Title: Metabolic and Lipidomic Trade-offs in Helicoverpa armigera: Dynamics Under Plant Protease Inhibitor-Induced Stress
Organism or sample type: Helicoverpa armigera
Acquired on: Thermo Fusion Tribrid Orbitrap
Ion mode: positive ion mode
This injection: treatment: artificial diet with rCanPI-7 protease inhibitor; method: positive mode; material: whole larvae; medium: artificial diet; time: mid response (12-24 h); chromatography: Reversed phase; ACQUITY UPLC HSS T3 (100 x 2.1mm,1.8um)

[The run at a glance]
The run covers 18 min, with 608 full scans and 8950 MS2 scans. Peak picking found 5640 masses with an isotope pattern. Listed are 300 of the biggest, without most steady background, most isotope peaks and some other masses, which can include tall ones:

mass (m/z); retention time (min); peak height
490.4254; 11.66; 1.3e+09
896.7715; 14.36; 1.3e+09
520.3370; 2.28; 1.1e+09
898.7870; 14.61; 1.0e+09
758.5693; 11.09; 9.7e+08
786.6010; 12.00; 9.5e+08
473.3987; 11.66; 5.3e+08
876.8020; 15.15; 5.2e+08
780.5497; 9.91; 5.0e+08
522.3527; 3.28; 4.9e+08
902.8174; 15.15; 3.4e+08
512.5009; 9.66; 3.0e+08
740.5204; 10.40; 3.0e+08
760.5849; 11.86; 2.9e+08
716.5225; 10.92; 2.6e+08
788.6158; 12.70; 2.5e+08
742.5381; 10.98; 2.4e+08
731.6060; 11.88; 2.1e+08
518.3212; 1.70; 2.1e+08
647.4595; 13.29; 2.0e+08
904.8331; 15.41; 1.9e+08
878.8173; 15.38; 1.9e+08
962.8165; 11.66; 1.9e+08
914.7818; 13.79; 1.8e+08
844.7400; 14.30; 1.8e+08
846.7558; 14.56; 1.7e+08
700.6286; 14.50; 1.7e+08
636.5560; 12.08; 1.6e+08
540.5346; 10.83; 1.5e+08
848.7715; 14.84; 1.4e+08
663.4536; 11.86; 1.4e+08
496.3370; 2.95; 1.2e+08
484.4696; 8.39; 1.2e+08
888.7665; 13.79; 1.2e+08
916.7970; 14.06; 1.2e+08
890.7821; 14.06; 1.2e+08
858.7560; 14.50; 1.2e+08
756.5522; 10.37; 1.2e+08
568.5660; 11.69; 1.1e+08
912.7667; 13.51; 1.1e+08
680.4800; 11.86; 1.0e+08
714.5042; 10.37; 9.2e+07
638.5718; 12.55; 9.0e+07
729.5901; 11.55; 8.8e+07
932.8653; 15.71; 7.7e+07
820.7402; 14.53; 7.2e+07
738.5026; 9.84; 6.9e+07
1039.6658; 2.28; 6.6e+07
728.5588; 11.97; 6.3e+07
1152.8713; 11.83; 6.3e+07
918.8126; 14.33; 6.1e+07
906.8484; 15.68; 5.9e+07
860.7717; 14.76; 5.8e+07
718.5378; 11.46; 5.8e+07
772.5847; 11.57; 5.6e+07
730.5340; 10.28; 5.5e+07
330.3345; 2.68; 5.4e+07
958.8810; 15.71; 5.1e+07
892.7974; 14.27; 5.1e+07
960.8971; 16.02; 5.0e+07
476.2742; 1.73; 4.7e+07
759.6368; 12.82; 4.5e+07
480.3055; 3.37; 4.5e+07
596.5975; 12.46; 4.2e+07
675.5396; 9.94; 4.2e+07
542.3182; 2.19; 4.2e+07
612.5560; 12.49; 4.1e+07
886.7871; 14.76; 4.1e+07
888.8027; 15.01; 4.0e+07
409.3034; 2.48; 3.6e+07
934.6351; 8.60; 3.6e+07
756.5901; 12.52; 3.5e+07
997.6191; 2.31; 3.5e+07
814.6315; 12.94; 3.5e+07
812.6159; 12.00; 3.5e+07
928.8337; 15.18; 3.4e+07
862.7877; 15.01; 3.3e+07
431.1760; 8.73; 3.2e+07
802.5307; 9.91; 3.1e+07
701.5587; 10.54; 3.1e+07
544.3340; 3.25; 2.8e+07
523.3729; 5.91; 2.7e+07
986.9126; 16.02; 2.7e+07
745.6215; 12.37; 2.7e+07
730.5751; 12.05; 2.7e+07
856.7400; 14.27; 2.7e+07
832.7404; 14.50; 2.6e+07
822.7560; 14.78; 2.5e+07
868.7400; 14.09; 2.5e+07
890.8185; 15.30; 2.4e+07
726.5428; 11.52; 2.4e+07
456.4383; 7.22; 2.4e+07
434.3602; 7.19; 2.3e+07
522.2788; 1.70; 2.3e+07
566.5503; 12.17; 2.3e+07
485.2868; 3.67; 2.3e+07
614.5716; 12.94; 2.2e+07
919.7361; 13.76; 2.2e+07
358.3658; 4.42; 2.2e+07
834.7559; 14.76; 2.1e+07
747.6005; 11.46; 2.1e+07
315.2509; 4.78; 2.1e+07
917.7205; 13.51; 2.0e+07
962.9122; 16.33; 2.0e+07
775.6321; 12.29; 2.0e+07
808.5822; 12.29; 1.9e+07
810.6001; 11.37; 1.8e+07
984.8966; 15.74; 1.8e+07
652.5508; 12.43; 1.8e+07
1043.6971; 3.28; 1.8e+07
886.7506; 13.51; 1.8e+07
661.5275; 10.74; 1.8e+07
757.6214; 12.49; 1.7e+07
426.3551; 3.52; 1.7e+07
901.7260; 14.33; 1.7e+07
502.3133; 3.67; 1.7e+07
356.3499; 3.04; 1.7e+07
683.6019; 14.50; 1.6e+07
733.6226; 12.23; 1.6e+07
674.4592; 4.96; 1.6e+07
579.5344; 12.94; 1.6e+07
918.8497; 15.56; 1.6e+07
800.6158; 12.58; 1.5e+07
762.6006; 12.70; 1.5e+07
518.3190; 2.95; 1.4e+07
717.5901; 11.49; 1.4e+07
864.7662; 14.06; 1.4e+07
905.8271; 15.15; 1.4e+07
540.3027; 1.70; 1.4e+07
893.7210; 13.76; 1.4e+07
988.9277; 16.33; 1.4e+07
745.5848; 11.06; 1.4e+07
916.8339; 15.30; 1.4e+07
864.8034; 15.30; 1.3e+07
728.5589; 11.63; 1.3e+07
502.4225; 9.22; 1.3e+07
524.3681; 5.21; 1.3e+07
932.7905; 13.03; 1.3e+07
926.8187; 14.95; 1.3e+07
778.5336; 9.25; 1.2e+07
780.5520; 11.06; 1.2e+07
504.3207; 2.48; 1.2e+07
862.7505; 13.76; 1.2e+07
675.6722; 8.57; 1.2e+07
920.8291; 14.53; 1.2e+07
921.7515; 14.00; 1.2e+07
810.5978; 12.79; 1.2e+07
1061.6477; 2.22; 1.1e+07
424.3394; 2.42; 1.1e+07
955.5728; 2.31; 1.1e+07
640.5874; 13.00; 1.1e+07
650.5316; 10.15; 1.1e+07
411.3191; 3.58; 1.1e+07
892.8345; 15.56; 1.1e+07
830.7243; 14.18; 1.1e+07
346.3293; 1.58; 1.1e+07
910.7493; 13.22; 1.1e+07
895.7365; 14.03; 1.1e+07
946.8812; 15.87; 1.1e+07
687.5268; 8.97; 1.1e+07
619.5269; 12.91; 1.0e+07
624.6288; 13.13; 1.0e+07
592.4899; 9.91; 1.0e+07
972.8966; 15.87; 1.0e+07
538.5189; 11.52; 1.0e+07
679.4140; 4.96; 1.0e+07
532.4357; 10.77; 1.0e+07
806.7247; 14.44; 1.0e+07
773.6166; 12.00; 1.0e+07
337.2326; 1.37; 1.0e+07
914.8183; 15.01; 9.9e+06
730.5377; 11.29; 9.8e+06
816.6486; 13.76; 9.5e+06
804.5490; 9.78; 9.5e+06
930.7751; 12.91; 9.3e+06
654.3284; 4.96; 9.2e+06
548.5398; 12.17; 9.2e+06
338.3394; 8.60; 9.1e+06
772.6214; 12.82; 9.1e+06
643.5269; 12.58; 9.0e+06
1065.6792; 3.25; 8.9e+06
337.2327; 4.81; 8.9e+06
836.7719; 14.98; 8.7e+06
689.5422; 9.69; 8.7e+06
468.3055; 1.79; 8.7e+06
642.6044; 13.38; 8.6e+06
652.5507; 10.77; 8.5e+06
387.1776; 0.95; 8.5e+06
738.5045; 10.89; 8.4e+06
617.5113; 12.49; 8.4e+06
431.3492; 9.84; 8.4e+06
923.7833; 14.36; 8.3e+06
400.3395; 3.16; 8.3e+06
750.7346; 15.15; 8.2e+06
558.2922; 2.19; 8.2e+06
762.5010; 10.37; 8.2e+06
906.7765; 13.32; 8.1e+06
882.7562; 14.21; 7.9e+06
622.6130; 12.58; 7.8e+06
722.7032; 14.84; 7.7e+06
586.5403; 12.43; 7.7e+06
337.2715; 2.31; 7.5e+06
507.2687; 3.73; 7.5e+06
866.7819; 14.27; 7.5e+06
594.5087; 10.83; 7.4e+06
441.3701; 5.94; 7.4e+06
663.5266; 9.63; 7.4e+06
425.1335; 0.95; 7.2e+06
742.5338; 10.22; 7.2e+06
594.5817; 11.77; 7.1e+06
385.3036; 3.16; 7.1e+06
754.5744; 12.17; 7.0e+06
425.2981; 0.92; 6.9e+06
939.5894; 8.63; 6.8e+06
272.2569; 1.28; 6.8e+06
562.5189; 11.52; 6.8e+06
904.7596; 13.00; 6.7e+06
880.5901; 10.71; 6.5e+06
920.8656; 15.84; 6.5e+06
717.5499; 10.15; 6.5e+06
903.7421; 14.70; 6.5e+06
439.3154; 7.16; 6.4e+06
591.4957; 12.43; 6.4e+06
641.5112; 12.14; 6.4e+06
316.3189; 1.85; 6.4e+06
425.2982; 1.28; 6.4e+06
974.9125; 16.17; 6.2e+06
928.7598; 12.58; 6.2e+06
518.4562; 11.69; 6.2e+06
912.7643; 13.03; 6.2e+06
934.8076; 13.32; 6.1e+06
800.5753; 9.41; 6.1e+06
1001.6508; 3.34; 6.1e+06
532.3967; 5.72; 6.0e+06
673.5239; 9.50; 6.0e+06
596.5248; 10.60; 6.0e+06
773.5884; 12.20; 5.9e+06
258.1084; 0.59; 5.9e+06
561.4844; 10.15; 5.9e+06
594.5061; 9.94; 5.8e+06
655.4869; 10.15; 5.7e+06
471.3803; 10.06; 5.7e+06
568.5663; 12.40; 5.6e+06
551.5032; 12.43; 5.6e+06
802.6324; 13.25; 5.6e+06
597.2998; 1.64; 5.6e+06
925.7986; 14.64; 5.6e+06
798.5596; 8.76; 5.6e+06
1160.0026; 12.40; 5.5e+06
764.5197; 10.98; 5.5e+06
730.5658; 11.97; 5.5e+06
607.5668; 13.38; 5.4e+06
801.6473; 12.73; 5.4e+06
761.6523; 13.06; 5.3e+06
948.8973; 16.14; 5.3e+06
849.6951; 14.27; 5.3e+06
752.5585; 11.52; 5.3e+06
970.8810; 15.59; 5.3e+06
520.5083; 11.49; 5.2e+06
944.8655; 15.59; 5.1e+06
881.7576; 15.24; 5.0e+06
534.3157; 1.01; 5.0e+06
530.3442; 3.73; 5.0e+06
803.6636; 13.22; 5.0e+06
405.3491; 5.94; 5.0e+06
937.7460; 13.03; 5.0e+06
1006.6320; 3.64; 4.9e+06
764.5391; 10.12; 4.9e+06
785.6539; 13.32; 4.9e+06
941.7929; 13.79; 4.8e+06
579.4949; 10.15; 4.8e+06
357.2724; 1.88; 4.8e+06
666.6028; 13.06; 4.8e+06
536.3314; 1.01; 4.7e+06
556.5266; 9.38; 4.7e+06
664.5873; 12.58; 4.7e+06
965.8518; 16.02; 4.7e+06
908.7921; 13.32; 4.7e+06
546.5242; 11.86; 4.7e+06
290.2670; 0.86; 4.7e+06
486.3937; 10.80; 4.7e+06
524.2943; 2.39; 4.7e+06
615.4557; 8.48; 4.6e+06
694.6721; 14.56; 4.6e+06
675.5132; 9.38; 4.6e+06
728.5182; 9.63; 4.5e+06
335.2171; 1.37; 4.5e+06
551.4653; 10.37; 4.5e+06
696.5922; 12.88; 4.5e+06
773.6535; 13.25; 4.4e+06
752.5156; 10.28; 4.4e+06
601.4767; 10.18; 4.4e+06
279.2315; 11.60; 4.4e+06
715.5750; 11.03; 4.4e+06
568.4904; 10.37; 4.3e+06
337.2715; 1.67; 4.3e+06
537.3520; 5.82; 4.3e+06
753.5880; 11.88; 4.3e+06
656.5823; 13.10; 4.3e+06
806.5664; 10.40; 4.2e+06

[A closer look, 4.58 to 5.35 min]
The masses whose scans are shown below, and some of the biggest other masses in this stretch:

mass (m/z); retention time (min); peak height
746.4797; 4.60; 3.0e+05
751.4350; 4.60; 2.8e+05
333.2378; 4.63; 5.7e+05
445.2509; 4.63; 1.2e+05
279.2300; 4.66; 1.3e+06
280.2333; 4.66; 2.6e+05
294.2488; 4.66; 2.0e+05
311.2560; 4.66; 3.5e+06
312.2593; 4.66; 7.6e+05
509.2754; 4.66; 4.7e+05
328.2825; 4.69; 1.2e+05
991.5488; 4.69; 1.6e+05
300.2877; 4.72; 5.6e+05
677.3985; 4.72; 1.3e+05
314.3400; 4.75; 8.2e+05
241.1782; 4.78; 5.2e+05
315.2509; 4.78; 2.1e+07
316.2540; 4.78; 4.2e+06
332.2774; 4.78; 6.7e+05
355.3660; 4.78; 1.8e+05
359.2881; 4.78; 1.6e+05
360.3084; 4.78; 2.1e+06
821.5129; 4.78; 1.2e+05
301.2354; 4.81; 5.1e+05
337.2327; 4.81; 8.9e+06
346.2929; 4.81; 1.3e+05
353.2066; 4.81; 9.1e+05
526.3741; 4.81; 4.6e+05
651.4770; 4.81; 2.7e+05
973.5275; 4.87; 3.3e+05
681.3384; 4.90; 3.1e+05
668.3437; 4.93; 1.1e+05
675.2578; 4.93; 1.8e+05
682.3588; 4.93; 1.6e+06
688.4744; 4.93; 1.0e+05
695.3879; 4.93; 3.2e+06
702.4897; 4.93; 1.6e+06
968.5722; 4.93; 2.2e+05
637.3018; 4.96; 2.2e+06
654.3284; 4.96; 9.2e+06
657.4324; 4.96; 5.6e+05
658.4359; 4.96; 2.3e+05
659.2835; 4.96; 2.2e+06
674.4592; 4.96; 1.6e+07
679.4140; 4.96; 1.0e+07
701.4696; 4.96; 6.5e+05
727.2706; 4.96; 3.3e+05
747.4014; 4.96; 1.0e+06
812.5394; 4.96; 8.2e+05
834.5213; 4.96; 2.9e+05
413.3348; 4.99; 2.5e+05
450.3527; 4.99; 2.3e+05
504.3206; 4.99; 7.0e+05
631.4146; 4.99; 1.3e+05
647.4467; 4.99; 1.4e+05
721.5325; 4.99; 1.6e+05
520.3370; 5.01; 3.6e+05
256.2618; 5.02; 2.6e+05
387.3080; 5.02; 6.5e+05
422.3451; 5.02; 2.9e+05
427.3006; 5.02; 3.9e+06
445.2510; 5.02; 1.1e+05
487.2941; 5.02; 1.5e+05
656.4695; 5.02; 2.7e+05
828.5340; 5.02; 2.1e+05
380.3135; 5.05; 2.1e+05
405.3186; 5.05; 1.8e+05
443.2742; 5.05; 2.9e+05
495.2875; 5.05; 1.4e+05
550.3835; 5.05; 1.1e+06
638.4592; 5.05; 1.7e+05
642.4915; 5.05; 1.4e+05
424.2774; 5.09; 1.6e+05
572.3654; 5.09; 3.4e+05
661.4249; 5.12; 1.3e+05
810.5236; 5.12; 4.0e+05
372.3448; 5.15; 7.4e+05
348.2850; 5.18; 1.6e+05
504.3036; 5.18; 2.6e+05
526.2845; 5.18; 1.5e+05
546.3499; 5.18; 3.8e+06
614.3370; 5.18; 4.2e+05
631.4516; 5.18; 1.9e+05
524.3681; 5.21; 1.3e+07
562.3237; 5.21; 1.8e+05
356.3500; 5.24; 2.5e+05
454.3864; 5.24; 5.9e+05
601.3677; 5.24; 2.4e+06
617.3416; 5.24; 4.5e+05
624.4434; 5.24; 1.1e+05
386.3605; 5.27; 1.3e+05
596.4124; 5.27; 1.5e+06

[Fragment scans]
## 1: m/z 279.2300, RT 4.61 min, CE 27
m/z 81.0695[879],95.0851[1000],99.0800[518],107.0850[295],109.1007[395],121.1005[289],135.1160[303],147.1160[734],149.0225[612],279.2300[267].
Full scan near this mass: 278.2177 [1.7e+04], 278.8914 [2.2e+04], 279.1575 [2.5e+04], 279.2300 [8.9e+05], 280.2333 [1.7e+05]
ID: Likely the lipid FA 18:3 (C18H30O2, [M+H]+). Estimated probability 0.79.
Assigned peaks: 81.0695 = C6H9+; 95.0851 = C7H11+; 99.0800 = C6H11O+; 107.0850 = C8H11+; 109.1007 = C8H13+; 121.1005 = C9H13+; 135.1160 = C10H15+; 147.1160 = C11H15+; 279.2300 = precursor

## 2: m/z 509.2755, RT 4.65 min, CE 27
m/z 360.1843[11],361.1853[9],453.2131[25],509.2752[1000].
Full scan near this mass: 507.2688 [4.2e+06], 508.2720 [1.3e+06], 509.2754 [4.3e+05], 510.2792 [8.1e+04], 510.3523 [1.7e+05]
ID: Tentatively CC(C)(C)c1cc2c(c(C(C)(C)C)c1)OP(=O)(O)Oc1c(cc(C(C)(C)C)cc1C(C)(C)C)C2 (C29H43O4P, [M+Na]+). This ion alone may not settle the call. Estimated probability 0.56.
Assigned peaks: 361.1853 = C19H31NaO3P+; 453.2131 = C25H35NaO4P+; 509.2752 = precursor

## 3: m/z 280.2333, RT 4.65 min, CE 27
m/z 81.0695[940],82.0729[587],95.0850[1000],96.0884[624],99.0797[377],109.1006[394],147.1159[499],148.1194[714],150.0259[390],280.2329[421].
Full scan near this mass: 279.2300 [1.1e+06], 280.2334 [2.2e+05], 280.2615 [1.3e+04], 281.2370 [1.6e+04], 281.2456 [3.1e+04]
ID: Composition C18H31O2+; not identified further. What was isolated is the M+1 isotope of that ion.

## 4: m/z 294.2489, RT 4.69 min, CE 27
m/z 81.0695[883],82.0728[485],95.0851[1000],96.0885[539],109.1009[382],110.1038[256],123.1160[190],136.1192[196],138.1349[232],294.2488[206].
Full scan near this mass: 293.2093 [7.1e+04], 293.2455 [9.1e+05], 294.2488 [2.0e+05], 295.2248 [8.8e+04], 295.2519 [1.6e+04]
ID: Best ion formula, uncertain: C19H33O2+. What was isolated is the M+1 isotope of that ion. Estimated probability 0.72.

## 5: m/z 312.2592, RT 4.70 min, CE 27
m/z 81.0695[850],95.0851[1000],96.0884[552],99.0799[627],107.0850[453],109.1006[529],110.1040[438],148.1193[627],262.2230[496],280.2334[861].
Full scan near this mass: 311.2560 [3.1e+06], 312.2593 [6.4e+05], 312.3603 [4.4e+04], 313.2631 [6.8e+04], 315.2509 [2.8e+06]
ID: Composition C19H35O3+; not identified further. What was isolated is the M+1 isotope of that ion.

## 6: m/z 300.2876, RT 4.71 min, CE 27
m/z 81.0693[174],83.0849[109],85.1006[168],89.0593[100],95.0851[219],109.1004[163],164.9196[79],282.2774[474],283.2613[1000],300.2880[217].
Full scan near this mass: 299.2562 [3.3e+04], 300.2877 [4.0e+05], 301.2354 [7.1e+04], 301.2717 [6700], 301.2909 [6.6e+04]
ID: [M+H]+ of C18H37NO2; probably Palmitoylethanolamide, CCCCCCCCCCCCCCCC(=O)NCCO or a near isomer. Estimated probability 0.75.
Assigned peaks: 81.0693 = C6H9+; 83.0849 = C6H11+; 85.1006 = C6H13+; 95.0851 = C7H11+; 109.1004 = C8H13+; 282.2774 = C18H36NO+; 283.2613 = C18H35O2+; 300.2880 = precursor

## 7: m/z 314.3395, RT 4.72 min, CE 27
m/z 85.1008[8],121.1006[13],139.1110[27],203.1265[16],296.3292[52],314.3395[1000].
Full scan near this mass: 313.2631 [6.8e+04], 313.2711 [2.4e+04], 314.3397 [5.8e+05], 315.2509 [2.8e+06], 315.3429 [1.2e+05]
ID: Best ion formula, uncertain: C20H44NO+. Estimated probability 0.66.
Assigned peaks: 85.1008 = C6H13+; 296.3292 = C20H42N+; 314.3395 = precursor

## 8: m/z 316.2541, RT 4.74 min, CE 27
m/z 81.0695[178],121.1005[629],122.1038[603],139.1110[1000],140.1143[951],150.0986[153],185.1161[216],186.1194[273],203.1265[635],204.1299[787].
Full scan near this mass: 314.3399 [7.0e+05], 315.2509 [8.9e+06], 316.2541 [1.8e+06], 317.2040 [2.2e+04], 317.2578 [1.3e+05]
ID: Tentatively Dibutyl sebacate, CCCCOC(=O)CCCCCCCCC(=O)OCCCC (C18H34O4, [M+H]+). What was isolated is the M+1 isotope of that ion. Estimated probability 0.69.

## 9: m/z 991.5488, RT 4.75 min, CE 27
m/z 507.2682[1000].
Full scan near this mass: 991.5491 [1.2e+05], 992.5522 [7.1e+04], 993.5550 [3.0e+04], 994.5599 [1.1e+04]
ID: Tentatively CCCc1ccc(C2OC(C(O)CO)C3OC(c4ccc(CCC)cc4)OC(CCC)C3O2)cc1 (C29H40O6, [2M+Na]+). This ion alone may not settle the call. Estimated probability 0.50.

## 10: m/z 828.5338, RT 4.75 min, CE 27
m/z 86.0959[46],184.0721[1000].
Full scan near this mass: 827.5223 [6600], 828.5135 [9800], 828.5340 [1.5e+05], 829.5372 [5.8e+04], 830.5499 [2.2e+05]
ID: [M+H]+ of C44H78NO11P; a weak lead is CCCCCC=CCC1C(=CC2OC2CCCC(=O)OC(COC(=O)CCCCCCCCCCCCCCC)COP(=O)([O-])OCC[N+](C)(C)C)C(=O)CC1O or something close to it. Estimated probability 0.51.
Assigned peaks: 86.0959 = C5H12N+; 184.0721 = C5H15NO4P+
Structure candidates for C44H78NO11P [M+H]+, most likely first: CCCCCC=CCC1C(=CC2OC2CCCC(=O)OC(COC(=O)CCCCCCCCCCCCCCC)COP(=O)([O-])OCC[N+](C)(C)C)C(=O)CC1O (0.42); CCCCCCC=CCCCCCCCC(=O)OCC(COP(=O)([O-])OCC[N+](C)(C)C)OC(=O)CCCC=CCC1C(O)CC(=O)C1C=CC(O)CCCCC (0.04); CCCCCCC=CCCCCCCCC(=O)OC(COC(=O)CCCC=CCC1C(O)CC(=O)C1C=CC(O)CCCCC)COP(=O)([O-])OCC[N+](C)(C)C (0.04); not listed (0.50)

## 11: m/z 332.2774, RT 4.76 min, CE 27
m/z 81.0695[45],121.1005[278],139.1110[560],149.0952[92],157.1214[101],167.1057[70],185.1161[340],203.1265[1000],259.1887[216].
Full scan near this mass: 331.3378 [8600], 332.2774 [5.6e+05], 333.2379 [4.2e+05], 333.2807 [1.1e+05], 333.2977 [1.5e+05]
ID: Likely Dibutyl sebacate, CCCCOC(=O)CCCCCCCCC(=O)OCCCC (C18H34O4, [M+NH4]+). Estimated probability 0.76.
Assigned peaks: 81.0695 = C6H9+; 121.1005 = C9H13+; 139.1110 = C9H15O+; 149.0952 = C10H13O+; 157.1214 = C9H17O2+; 167.1057 = C10H15O2+; 203.1265 = C10H19O4+; 259.1887 = C14H27O4+
Structure candidates for C18H34O4 [M+NH4]+, most likely first: Dibutyl sebacate, CCCCOC(=O)CCCCCCCCC(=O)OCCCC (0.76); 1-O-butyl 10-O-(2-methylpropyl) decanedioate, CCCCOC(=O)CCCCCCCCC(=O)OCC(C)C (0.03); not listed (0.21)

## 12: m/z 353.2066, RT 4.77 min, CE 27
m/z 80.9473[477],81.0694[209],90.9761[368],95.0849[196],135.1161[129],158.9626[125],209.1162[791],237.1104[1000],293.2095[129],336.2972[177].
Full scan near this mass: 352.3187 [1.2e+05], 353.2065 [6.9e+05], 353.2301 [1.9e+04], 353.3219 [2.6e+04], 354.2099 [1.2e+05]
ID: Comes out with scan 11, and together they fit one molecule, C18H34O4, as [M+NH4]+ there and [M+K]+ here. That would make the ion C18H34KO4+.

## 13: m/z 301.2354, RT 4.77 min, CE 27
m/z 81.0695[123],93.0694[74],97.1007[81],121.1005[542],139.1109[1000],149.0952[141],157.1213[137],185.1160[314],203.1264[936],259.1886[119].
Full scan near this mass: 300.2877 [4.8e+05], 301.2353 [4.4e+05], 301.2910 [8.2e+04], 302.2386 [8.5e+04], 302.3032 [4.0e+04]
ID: C17H33O4+; most likely C17H32O4 as [M+H]+. No structure assigned. Estimated probability 0.82.
Assigned peaks: 81.0695 = C6H9+; 93.0694 = C7H9+; 97.1007 = C7H13+; 121.1005 = C9H13+; 139.1109 = C9H15O+; 149.0952 = C10H13O+; 157.1213 = C9H17O2+; 185.1160 = C10H17O3+; 203.1264 = C10H19O4+; 259.1886 = C14H27O4+
Structure candidates for C17H32O4 [M+H]+, most likely first: 10-O-butyl 1-O-propyl decanedioate, CCCCOC(=O)CCCCCCCCC(=O)OCCC (0.23); 10-O-(2-methylpropyl) 1-O-propyl decanedioate, CCCOC(=O)CCCCCCCCC(=O)OCC(C)C (0.03); not listed (0.74)

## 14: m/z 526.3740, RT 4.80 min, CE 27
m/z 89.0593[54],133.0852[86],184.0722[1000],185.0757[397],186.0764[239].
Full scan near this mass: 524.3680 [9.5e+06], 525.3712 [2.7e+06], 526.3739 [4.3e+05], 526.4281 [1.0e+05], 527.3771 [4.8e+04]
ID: Best ion formula, uncertain: C26H55NO7P+. What was isolated is the M+2 isotope of that ion. Estimated probability 0.57.

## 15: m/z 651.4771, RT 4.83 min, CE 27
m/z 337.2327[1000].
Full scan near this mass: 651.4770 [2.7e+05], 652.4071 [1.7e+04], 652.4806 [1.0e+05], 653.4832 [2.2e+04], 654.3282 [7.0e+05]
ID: Appears at about the same time as scan 11, and together they fit one molecule, C18H34O4, as [M+NH4]+ there and [2M+Na]+ here. Tentatively Dibutyl sebacate, CCCCOC(=O)CCCCCCCCC(=O)OCCCC (C18H34O4, [2M+Na]+). This ion alone may not settle the call. Estimated probability 0.69.

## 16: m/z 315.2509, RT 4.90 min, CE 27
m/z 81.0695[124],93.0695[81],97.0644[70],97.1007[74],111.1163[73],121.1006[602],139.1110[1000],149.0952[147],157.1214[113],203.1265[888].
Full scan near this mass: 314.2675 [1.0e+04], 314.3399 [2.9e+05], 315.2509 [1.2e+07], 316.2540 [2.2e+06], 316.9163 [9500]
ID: Elutes with scan 11, and together they fit one molecule, C18H34O4, as [M+NH4]+ there and [M+H]+ here. Likely Dibutyl sebacate, CCCCOC(=O)CCCCCCCCC(=O)OCCCC (C18H34O4, [M+H]+). Estimated probability 0.89.
Assigned peaks: 81.0695 = C6H9+; 93.0695 = C7H9+; 97.0644 = C6H9O+; 97.1007 = C7H13+; 111.1163 = C8H15+; 121.1006 = C9H13+; 139.1110 = C9H15O+; 149.0952 = C10H13O+; 157.1214 = C9H17O2+; 203.1265 = C10H19O4+
Structure candidates for C18H34O4 [M+H]+, most likely first: Dibutyl sebacate, CCCCOC(=O)CCCCCCCCC(=O)OCCCC (0.89); not listed (0.11)

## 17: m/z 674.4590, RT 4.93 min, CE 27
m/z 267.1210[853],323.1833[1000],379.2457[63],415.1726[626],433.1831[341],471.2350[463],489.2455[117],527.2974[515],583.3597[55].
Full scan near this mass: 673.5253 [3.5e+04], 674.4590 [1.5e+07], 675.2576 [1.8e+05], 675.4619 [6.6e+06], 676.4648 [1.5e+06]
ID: Likely CC(C)(C)c1cc(CCC(=O)OCC(CO)(CO)COC(=O)CCc2cc(C(C)(C)C)c(O)c(C(C)(C)C)c2)cc(C(C)(C)C)c1O (C39H60O8, [M+NH4]+). Estimated probability 0.76. Likely class: Benzene and substituted derivatives.
Assigned peaks: 267.1210 = C14H19O5+; 323.1833 = C18H27O5+; 379.2457 = C22H35O5+; 433.1831 = C23H29O8+; 489.2455 = C27H37O8+
Structure candidates for C39H60O8 [M+NH4]+, most likely first: CC(C)(C)c1cc(CCC(=O)OCC(CO)(CO)COC(=O)CCc2cc(C(C)(C)C)c(O)c(C(C)(C)C)c2)cc(C(C)(C)C)c1O (0.76); not listed (0.24)

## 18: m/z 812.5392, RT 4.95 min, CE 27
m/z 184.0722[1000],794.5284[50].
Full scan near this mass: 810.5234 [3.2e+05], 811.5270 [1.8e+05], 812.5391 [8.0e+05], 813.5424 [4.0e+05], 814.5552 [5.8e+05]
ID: Likely the lipid PC 36:5;O2 (C44H78NO10P, [M+H]+). Estimated probability 0.72.
Assigned peaks: 184.0722 = C5H15NO4P+; 794.5284 = C44H77NO9P+

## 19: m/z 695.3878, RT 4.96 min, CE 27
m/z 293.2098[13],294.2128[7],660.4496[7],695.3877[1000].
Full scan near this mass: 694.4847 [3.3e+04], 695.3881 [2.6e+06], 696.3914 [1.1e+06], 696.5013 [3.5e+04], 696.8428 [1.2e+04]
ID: Appears at about the same time as scan 17, and together they fit one molecule, C39H60O8, as [M+NH4]+ there and [M+K]+ here. So this ion is probably C39H60KO8+.

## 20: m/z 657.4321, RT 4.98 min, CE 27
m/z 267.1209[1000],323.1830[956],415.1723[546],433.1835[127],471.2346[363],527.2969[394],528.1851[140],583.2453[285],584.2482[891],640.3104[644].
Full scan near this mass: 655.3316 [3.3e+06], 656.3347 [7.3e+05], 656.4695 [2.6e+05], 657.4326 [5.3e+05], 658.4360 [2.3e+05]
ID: Appears at about the same time as scan 17, and together they fit one molecule, C39H60O8, as [M+NH4]+ there and [M+H]+ here. Tentatively CC(C)(C)c1cc(CCC(=O)OCC(CO)(CO)COC(=O)CCc2cc(C(C)(C)C)c(O)c(C(C)(C)C)c2)cc(C(C)(C)C)c1O (C39H60O8, [M+H]+). Estimated probability 0.68.
Assigned peaks: 267.1209 = C14H19O5+; 323.1830 = C18H27O5+; 415.1723 = C23H27O7+; 433.1835 = C23H29O8+; 471.2346 = C27H35O7+; 527.2969 = C31H43O7+
Structure candidates for C39H60O8 [M+H]+, most likely first: CC(C)(C)c1cc(CCC(=O)OCC(CO)(CO)COC(=O)CCc2cc(C(C)(C)C)c(O)c(C(C)(C)C)c2)cc(C(C)(C)C)c1O (0.68); not listed (0.32)

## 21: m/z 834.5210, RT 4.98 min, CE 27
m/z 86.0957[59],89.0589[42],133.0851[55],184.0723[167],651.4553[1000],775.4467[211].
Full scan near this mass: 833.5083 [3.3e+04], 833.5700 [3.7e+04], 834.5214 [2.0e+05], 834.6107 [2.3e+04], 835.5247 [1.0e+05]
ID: Best ion formula, uncertain: C44H78NNaO10P+. This ion alone may not settle the call. Estimated probability 0.81.
Assigned peaks: 86.0957 = C5H12N+; 775.4467 = C41H69NaO10P+

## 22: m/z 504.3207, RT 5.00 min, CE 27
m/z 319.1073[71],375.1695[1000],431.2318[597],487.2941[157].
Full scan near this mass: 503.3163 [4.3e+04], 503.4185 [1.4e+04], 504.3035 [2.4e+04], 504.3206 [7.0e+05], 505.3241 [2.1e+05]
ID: C29H47NO4P+; most likely C29H43O4P as [M+NH4]+. No structure assigned. Estimated probability 0.73.
Assigned peaks: 319.1073 = C17H20O4P+; 375.1695 = C21H28O4P+; 431.2318 = C25H36O4P+; 487.2941 = C29H44O4P+
Structure candidates for C29H43O4P [M+NH4]+, most likely first: CC(C)(C)c1cc2c(c(C(C)(C)C)c1)OP(=O)(O)Oc1c(cc(C(C)(C)C)cc1C(C)(C)C)C2 (0.37); not listed (0.63)

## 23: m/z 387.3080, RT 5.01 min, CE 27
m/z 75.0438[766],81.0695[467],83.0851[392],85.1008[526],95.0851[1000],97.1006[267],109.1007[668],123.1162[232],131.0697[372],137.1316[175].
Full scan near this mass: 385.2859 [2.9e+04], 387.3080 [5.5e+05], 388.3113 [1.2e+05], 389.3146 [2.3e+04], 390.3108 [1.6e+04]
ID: C22H43O5+; most likely C22H42O5 as [M+H]+. No structure assigned. Estimated probability 0.73.
Assigned peaks: 75.0438 = C3H7O2+; 81.0695 = C6H9+; 83.0851 = C6H11+; 85.1008 = C6H13+; 95.0851 = C7H11+; 97.1006 = C7H13+; 109.1007 = C8H13+; 123.1162 = C9H15+; 131.0697 = C6H11O3+; 137.1316 = C10H17+
Structure candidates for C22H44O6 [M+H-H2O]+, most likely first: [3-(2,3-dihydroxypropoxy)-2-hydroxypropyl] hexadecanoate, CCCCCCCCCCCCCCCC(=O)OCC(O)COCC(O)CO (0.05); not listed (0.95)

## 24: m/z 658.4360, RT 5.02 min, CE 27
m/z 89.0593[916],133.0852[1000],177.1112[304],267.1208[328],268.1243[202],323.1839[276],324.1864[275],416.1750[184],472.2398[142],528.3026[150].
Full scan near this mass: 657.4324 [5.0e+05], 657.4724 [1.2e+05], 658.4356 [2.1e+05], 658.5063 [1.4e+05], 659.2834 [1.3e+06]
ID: Tentatively CC(C)(C)c1cc(CCC(=O)OCC(CO)(CO)COC(=O)CCc2cc(C(C)(C)C)c(O)c(C(C)(C)C)c2)cc(C(C)(C)C)c1O (C39H60O8, [M+H]+). What was isolated is the M+1 isotope of that ion. Estimated probability 0.62.

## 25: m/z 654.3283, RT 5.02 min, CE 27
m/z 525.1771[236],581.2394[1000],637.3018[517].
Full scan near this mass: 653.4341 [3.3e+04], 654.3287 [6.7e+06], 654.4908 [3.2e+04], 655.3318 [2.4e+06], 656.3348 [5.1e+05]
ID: Best ion formula, uncertain: C33H54NO8P2+. Estimated probability 0.58.
Assigned peaks: 525.1771 = C25H35O8P2+; 581.2394 = C29H43O8P2+; 637.3018 = C33H51O8P2+
Structure candidates for C33H50O8P2 [M+NH4]+, most likely first: CC(C)(C)c1ccc(OP2(=O)OCC3(CO2)COP(=O)(Oc2ccc(C(C)(C)C)cc2C(C)(C)C)OC3)c(C(C)(C)C)c1 (0.33); not listed (0.67)

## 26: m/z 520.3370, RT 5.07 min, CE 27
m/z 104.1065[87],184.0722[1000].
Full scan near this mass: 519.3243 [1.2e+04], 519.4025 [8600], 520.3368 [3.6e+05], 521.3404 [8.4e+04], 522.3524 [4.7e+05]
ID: A weak lead: LPC 18:2, C26H50NO7P, [M+H]+. Estimated probability 0.66.
Assigned peaks: 104.1065 = C5H14NO+; 184.0722 = C5H15NO4P+

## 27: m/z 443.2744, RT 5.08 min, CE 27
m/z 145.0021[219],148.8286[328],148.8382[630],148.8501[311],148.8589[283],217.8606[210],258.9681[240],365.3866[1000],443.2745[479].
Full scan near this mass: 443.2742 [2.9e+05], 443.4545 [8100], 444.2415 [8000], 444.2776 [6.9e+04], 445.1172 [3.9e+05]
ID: Composition C22H44KO6+; not identified further. This ion alone may not settle the call. Much of the strong signal is not assigned to this ion.

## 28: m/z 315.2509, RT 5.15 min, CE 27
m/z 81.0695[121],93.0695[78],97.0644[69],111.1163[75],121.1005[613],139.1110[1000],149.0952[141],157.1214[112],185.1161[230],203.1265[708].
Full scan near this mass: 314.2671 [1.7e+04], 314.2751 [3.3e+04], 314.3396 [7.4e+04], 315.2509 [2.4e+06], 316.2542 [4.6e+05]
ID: This mass peaks at the same time as that of scan 11, and together they fit one molecule, C18H34O4, as [M+NH4]+ there and [M+H]+ here. Likely Dibutyl sebacate, CCCCOC(=O)CCCCCCCCC(=O)OCCCC (C18H34O4, [M+H]+). Estimated probability 0.89.
Assigned peaks: 81.0695 = C6H9+; 93.0695 = C7H9+; 97.0644 = C6H9O+; 111.1163 = C8H15+; 121.1005 = C9H13+; 139.1110 = C9H15O+; 149.0952 = C10H13O+; 157.1214 = C9H17O2+; 185.1161 = C10H17O3+; 203.1265 = C10H19O4+
Structure candidates for C18H34O4 [M+H]+, most likely first: Dibutyl sebacate, CCCCOC(=O)CCCCCCCCC(=O)OCCCC (0.89); not listed (0.11)

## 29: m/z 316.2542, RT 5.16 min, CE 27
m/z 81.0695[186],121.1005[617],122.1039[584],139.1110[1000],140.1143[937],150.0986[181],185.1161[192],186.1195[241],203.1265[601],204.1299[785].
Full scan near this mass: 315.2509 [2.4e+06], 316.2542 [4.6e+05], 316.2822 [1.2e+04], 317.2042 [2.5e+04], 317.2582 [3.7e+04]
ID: Likely Dibutyl sebacate, CCCCOC(=O)CCCCCCCCC(=O)OCCCC (C18H34O4, [M+H]+). What was isolated is the M+1 isotope of that ion. Estimated probability 0.75.

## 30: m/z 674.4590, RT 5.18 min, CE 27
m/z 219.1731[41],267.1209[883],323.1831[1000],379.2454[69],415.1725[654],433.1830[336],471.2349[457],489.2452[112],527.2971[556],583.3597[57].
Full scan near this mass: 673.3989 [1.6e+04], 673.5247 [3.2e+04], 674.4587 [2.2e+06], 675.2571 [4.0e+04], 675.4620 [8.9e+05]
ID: Likely CC(C)(C)c1cc(CCC(=O)OCC(CO)(CO)COC(=O)CCc2cc(C(C)(C)C)c(O)c(C(C)(C)C)c2)cc(C(C)(C)C)c1O (C39H60O8, [M+NH4]+). Estimated probability 0.76. Likely class: Benzene and substituted derivatives.
Assigned peaks: 219.1731 = C15H23O+; 267.1209 = C14H19O5+; 323.1831 = C18H27O5+; 379.2454 = C22H35O5+; 433.1830 = C23H29O8+; 489.2452 = C27H37O8+
Structure candidates for C39H60O8 [M+NH4]+, most likely first: CC(C)(C)c1cc(CCC(=O)OCC(CO)(CO)COC(=O)CCc2cc(C(C)(C)C)c(O)c(C(C)(C)C)c2)cc(C(C)(C)C)c1O (0.76); not listed (0.24)

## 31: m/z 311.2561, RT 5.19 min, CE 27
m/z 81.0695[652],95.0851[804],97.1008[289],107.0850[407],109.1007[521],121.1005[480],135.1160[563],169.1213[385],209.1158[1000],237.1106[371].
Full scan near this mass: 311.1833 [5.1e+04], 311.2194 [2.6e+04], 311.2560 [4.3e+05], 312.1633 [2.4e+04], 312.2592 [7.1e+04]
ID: Composition C19H35O3+; not identified further. Estimated probability 0.99.
Assigned peaks: 81.0695 = C6H9+; 95.0851 = C7H11+; 97.1008 = C7H13+; 107.0850 = C8H11+; 109.1007 = C8H13+; 121.1005 = C9H13+; 135.1160 = C10H15+; 169.1213 = C10H17O2+

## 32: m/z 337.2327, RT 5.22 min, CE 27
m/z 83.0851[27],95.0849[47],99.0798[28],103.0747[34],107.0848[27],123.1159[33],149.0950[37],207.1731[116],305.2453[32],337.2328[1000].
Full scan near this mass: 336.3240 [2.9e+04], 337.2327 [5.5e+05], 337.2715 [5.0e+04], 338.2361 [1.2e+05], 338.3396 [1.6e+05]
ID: This mass peaks at the same time as that of scan 11, and the two masses fit one molecule, C18H34O4, as [M+NH4]+ there and [M+Na]+ here. Likely Dibutyl sebacate, CCCCOC(=O)CCCCCCCCC(=O)OCCCC (C18H34O4, [M+Na]+). Estimated probability 0.80. Likely class: Fatty Acyls. This ion alone may not settle the call.
Assigned peaks: 83.0851 = C6H11+; 95.0849 = C7H11+; 99.0798 = C6H11O+; 103.0747 = C5H11O2+; 107.0848 = C8H11+; 123.1159 = C9H15+; 149.0950 = C10H13O+; 337.2328 = precursor

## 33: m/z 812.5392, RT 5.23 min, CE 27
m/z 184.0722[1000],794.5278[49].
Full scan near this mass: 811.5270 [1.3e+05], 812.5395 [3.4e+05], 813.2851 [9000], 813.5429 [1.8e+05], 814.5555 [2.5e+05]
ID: Best ion formula, uncertain: C44H79NO10P+. Estimated probability 0.70.
Assigned peaks: 184.0722 = C5H15NO4P+; 794.5278 = C44H77NO9P+

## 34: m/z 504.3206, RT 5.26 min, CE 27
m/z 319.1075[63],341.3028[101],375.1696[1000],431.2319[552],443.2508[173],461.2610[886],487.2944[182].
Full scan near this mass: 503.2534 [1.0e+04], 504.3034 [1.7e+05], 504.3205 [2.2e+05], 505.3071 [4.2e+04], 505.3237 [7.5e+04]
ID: Tentatively CC(C)(C)c1cc2c(c(C(C)(C)C)c1)OP(=O)(O)Oc1c(cc(C(C)(C)C)cc1C(C)(C)C)C2 (C29H43O4P, [M+NH4]+). Estimated probability 0.54.
Assigned peaks: 319.1075 = C17H20O4P+; 375.1696 = C21H28O4P+; 431.2319 = C25H36O4P+; 487.2944 = C29H44O4P+
Structure candidates for C29H43O4P [M+NH4]+, most likely first: CC(C)(C)c1cc2c(c(C(C)(C)C)c1)OP(=O)(O)Oc1c(cc(C(C)(C)C)cc1C(C)(C)C)C2 (0.54); COP1(=O)Oc2c(cc(C(C)(C)C)cc2C(C)(C)C)-c2cc(C(C)(C)C)cc(C(C)(C)C)c2O1 (0.06); not listed (0.40)

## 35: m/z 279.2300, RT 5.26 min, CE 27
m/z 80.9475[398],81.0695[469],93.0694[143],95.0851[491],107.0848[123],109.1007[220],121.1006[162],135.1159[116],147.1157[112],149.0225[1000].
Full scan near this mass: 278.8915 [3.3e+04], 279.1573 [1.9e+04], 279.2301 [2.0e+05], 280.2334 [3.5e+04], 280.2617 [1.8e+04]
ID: Composition C18H31O2+; not identified further. Estimated probability 1.00.
Assigned peaks: 81.0695 = C6H9+; 93.0694 = C7H9+; 95.0851 = C7H11+; 107.0848 = C8H11+; 109.1007 = C8H13+; 121.1006 = C9H13+; 135.1159 = C10H15+; 147.1157 = C11H15+

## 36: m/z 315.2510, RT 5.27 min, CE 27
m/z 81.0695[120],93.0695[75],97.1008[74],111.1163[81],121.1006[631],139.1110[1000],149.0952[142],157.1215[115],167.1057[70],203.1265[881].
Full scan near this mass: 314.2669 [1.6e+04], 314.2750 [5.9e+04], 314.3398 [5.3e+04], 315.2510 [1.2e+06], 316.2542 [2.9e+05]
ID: This mass peaks at the same time as that of scan 11, and the two masses fit one molecule, C18H34O4, as [M+NH4]+ there and [M+H]+ here. Likely Dibutyl sebacate, CCCCOC(=O)CCCCCCCCC(=O)OCCCC (C18H34O4, [M+H]+). Estimated probability 0.89.
Assigned peaks: 81.0695 = C6H9+; 93.0695 = C7H9+; 97.1008 = C7H13+; 111.1163 = C8H15+; 121.1006 = C9H13+; 139.1110 = C9H15O+; 149.0952 = C10H13O+; 157.1215 = C9H17O2+; 167.1057 = C10H15O2+; 203.1265 = C10H19O4+
Structure candidates for C18H34O4 [M+H]+, most likely first: Dibutyl sebacate, CCCCOC(=O)CCCCCCCCC(=O)OCCCC (0.89); not listed (0.11)

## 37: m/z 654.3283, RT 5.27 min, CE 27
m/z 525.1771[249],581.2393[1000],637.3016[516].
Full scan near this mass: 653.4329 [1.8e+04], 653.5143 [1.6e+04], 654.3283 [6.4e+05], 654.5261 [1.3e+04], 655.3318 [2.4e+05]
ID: Best ion formula, uncertain: C33H54NO8P2+. Estimated probability 0.58.
Assigned peaks: 525.1771 = C25H35O8P2+; 581.2393 = C29H43O8P2+; 637.3016 = C33H51O8P2+
Structure candidates for C33H50O8P2 [M+NH4]+, most likely first: CC(C)(C)c1ccc(OP2(=O)OCC3(CO2)COP(=O)(Oc2ccc(C(C)(C)C)cc2C(C)(C)C)OC3)c(C(C)(C)C)c1 (0.33); not listed (0.67)

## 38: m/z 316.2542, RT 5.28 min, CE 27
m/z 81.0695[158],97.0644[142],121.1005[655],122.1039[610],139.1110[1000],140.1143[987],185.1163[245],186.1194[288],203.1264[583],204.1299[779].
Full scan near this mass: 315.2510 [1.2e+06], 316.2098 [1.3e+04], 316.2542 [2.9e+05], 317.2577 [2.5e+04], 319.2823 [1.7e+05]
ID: Likely Dibutyl sebacate, CCCCOC(=O)CCCCCCCCC(=O)OCCCC (C18H34O4, [M+H]+). Estimated probability 0.78. Likely class: Fatty Acyls. What was isolated is the M+1 isotope of that ion.

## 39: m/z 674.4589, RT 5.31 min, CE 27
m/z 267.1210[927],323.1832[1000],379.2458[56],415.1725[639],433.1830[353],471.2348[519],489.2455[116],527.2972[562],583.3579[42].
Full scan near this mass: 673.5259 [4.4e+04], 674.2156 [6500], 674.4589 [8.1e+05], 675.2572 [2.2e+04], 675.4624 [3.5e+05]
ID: Likely CC(C)(C)c1cc(CCC(=O)OCC(CO)(CO)COC(=O)CCc2cc(C(C)(C)C)c(O)c(C(C)(C)C)c2)cc(C(C)(C)C)c1O (C39H60O8, [M+NH4]+). Estimated probability 0.76. Likely class: Benzene and substituted derivatives.
Assigned peaks: 267.1210 = C14H19O5+; 323.1832 = C18H27O5+; 379.2458 = C22H35O5+; 433.1830 = C23H29O8+; 489.2455 = C27H37O8+
Structure candidates for C39H60O8 [M+NH4]+, most likely first: CC(C)(C)c1cc(CCC(=O)OCC(CO)(CO)COC(=O)CCc2cc(C(C)(C)C)c(O)c(C(C)(C)C)c2)cc(C(C)(C)C)c1O (0.76); not listed (0.24)

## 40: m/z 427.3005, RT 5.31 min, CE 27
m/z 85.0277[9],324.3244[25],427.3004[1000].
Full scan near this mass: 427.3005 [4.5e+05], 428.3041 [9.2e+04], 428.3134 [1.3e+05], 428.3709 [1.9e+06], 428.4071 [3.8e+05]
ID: This mass peaks at the same time as that of scan 27, and the two masses fit one molecule, C22H44O6, as [M+K]+ there and [M+Na]+ here. So this ion is probably C22H44NaO6+.

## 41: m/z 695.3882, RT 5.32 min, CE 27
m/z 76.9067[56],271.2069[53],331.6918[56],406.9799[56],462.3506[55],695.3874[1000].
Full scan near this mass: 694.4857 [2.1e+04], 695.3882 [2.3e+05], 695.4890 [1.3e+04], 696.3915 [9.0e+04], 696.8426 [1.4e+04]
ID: This mass peaks at the same time as that of scan 17, and together they fit one molecule, C39H60O8, as [M+NH4]+ there and [M+K]+ here. That would make the ion C39H60KO8+.

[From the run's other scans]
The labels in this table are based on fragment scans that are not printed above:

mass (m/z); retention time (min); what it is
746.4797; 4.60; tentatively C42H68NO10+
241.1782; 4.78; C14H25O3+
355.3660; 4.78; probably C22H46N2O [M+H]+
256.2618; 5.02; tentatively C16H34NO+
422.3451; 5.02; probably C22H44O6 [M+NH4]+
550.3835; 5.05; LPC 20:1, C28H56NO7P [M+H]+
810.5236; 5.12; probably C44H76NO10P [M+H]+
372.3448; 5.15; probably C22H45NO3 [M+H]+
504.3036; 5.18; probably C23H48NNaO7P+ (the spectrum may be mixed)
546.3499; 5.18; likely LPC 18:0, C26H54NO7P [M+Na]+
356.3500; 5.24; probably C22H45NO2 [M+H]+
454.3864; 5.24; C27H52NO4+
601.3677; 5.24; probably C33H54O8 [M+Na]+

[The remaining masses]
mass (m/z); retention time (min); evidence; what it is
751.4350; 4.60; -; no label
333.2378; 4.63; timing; probably [M+Na]+ of the molecule that gives 311.2560 (C19H34O3)
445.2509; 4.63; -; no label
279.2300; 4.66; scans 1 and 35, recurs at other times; likely FA 18:3, C18H30O2 [M+H]+ (perhaps background, or a peak's tail)
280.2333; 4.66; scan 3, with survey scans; probably an isotope peak of 279.2300
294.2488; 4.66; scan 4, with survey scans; probably an isotope peak of 293.2456
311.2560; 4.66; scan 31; C19H35O3+, which with 333.2378 and 328.2825 fits [M+H]+ of C19H34O3
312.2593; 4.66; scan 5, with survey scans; probably an isotope peak of 311.2560
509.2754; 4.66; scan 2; tentatively CC(C)(C)c1cc2c(c(C(C)(C)C)c1)OP(=O)(O)Oc1c(cc(C(C)(C)C)cc1C(C)(C)C)C2, C29H43O4P [M+Na]+, usually a lab contaminant
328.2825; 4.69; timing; probably [M+NH4]+ of the molecule that gives 311.2560 (C19H34O3)
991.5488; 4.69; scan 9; tentatively CCCc1ccc(C2OC(C(O)CO)C3OC(c4ccc(CCC)cc4)OC(CCC)C3O2)cc1, C29H40O6 [2M+Na]+
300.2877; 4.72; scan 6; likely Palmitoylethanolamide or an isomer, C18H37NO2 [M+H]+
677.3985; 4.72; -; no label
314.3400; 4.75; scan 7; tentatively C20H44NO+
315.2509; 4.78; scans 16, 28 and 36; likely Dibutyl sebacate, C18H34O4 [M+H]+, usually a lab contaminant
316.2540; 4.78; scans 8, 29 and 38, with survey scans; probably an isotope peak of 315.2509
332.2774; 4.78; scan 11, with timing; probably [M+NH4]+ of the molecule that gives 315.2509 (likely Dibutyl sebacate), usually a lab contaminant
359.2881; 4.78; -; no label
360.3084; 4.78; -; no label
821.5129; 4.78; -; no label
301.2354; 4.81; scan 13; probably C17H32O4 [M+H]+
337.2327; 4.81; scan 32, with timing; probably [M+Na]+ of the molecule that gives 315.2509 (likely Dibutyl sebacate), usually a lab contaminant
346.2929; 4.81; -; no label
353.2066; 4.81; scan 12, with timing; probably [M+K]+ of the molecule that gives 315.2509 (likely Dibutyl sebacate), usually a lab contaminant
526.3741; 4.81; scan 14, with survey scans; probably an isotope peak of 524.3680
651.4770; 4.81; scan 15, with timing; probably [2M+Na]+ of the molecule that gives 315.2509 (likely Dibutyl sebacate), usually a lab contaminant
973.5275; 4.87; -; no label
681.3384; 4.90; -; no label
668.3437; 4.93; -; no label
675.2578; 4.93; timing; probably [M+K]+ of the molecule that gives 654.3284 (tentatively C33H50O8P2)
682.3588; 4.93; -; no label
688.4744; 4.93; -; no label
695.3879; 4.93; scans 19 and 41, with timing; probably [M+K]+ of the molecule that gives 674.4592 (C39H60O8), usually a lab contaminant
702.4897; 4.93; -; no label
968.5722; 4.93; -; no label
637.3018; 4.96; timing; probably [M+H]+ of the molecule that gives 654.3284 (tentatively C33H50O8P2)
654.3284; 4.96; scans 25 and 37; tentatively C33H54NO8P2+, which with 637.3018, 659.2835 and 675.2578 fits [M+NH4]+ of C33H50O8P2
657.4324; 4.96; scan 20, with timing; probably [M+H]+ of the molecule that gives 674.4592 (C39H60O8), usually a lab contaminant
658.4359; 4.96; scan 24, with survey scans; probably an isotope peak of 657.4324
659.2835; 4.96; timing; probably [M+Na]+ of the molecule that gives 654.3284 (tentatively C33H50O8P2)
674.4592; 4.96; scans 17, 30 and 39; likely CC(C)(C)c1cc(CCC(=O)OCC(CO)(CO)COC(=O)CCc2cc(C(C)(C)C)c(O)c(C(C)(C)C)c2)cc(C(C)(C)C)c1O, C39H60O8 [M+NH4]+, usually a lab contaminant
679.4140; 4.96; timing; probably [M+Na]+ of the molecule that gives 674.4592 (C39H60O8), usually a lab contaminant
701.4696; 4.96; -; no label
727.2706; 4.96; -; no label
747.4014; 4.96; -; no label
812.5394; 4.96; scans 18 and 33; likely PC 36:5;O2, C44H78NO10P [M+H]+
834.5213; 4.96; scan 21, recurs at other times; tentatively C44H78NNaO10P+ (perhaps background, or a peak's tail)
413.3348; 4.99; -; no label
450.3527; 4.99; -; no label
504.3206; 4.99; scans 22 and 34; tentatively CC(C)(C)c1cc2c(c(C(C)(C)C)c1)OP(=O)(O)Oc1c(cc(C(C)(C)C)cc1C(C)(C)C)C2, C29H43O4P [M+NH4]+, usually a lab contaminant
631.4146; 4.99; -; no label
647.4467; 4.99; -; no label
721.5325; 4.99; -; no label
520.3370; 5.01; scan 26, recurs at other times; tentatively LPC 18:2, C26H50NO7P [M+H]+ (perhaps background, or a peak's tail)
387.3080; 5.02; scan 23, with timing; probably [M+H-H2O]+ of the molecule that gives 422.3451 (C22H44O6)
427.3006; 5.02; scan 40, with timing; probably [M+Na]+ of the molecule that gives 422.3451 (C22H44O6)
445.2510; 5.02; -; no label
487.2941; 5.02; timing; probably [M+H]+ of the molecule that gives 504.3206 (C29H43O4P), usually a lab contaminant
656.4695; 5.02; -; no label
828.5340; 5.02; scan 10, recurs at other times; tentatively CCCCCC=CCC1C(=CC2OC2CCCC(=O)OC(COC(=O)CCCCCCCCCCCCCCC)COP(=O)([O-])OCC[N+](C)(C)C)C(=O)CC1O or an isomer, C44H78NO11P [M+H]+ (perhaps background, or a peak's tail)
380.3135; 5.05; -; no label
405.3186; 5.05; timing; probably [M+H]+ of the molecule that gives 422.3451 (C22H44O6)
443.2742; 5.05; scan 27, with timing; probably [M+K]+ of the molecule that gives 422.3451 (C22H44O6)
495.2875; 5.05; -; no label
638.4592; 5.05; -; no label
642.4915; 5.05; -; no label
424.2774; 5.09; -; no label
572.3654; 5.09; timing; probably [M+Na]+ of the molecule that gives 550.3835 (LPC 20:1)
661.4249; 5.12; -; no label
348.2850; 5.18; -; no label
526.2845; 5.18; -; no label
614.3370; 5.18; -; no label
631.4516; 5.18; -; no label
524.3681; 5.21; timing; probably [M+H]+ of the molecule that gives 546.3499 (likely LPC 18:0)
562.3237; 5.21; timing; probably [M+K]+ of the molecule that gives 546.3499 (likely LPC 18:0)
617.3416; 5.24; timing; probably [M+K]+ of the molecule that gives 601.3677 (C33H54O8)
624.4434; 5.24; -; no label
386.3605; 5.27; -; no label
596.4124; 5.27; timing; probably [M+NH4]+ of the molecule that gives 601.3677 (C33H54O8)

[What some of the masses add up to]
- At 4.66 min, 3 masses probably come from one molecule, C19H34O3: 311.2560 [M+H]+, 333.2378 [M+Na]+ and 328.2825 [M+NH4]+.
- At 4.78 min, 5 masses probably come from one molecule, likely Dibutyl sebacate (C18H34O4), usually a lab contaminant: 315.2509 [M+H]+, 337.2327 [M+Na]+, 332.2774 [M+NH4]+, 353.2066 [M+K]+ and 651.4770 [2M+Na]+.
- At 4.96 min, 4 masses probably come from one molecule, likely CC(C)(C)c1cc(CCC(=O)OCC(CO)(CO)COC(=O)CCc2cc(C(C)(C)C)c(O)c(C(C)(C)C)c2)cc(C(C)(C)C)c1O (C39H60O8), usually a lab contaminant: 674.4592 [M+NH4]+, 657.4324 [M+H]+, 679.4140 [M+Na]+ and 695.3879 [M+K]+.
- At 4.96 min, 4 masses probably come from one molecule, C33H50O8P2: 654.3284 [M+NH4]+, 637.3018 [M+H]+, 659.2835 [M+Na]+ and 675.2578 [M+K]+.
- At 4.99 min, 2 masses probably come from one molecule, tentatively CC(C)(C)c1cc2c(c(C(C)(C)C)c1)OP(=O)(O)Oc1c(cc(C(C)(C)C)cc1C(C)(C)C)C2 (C29H43O4P), usually a lab contaminant: 504.3206 [M+NH4]+ and 487.2941 [M+H]+.
- At 5.02 min, 5 masses probably come from one molecule, C22H44O6: 422.3451 [M+NH4]+, 405.3186 [M+H]+, 427.3006 [M+Na]+, 443.2742 [M+K]+ and 387.3080 [M+H-H2O]+.
- At 5.05 min, 2 masses probably come from one molecule, LPC 20:1 (C28H56NO7P): 550.3835 [M+H]+ and 572.3654 [M+Na]+.
- At 5.18 min, 3 masses probably come from one molecule, likely LPC 18:0 (C26H54NO7P): 546.3499 [M+Na]+, 524.3681 [M+H]+ and 562.3237 [M+K]+.
- At 5.24 min, 3 masses probably come from one molecule, C33H54O8: 601.3677 [M+Na]+, 596.4124 [M+NH4]+ and 617.3416 [M+K]+.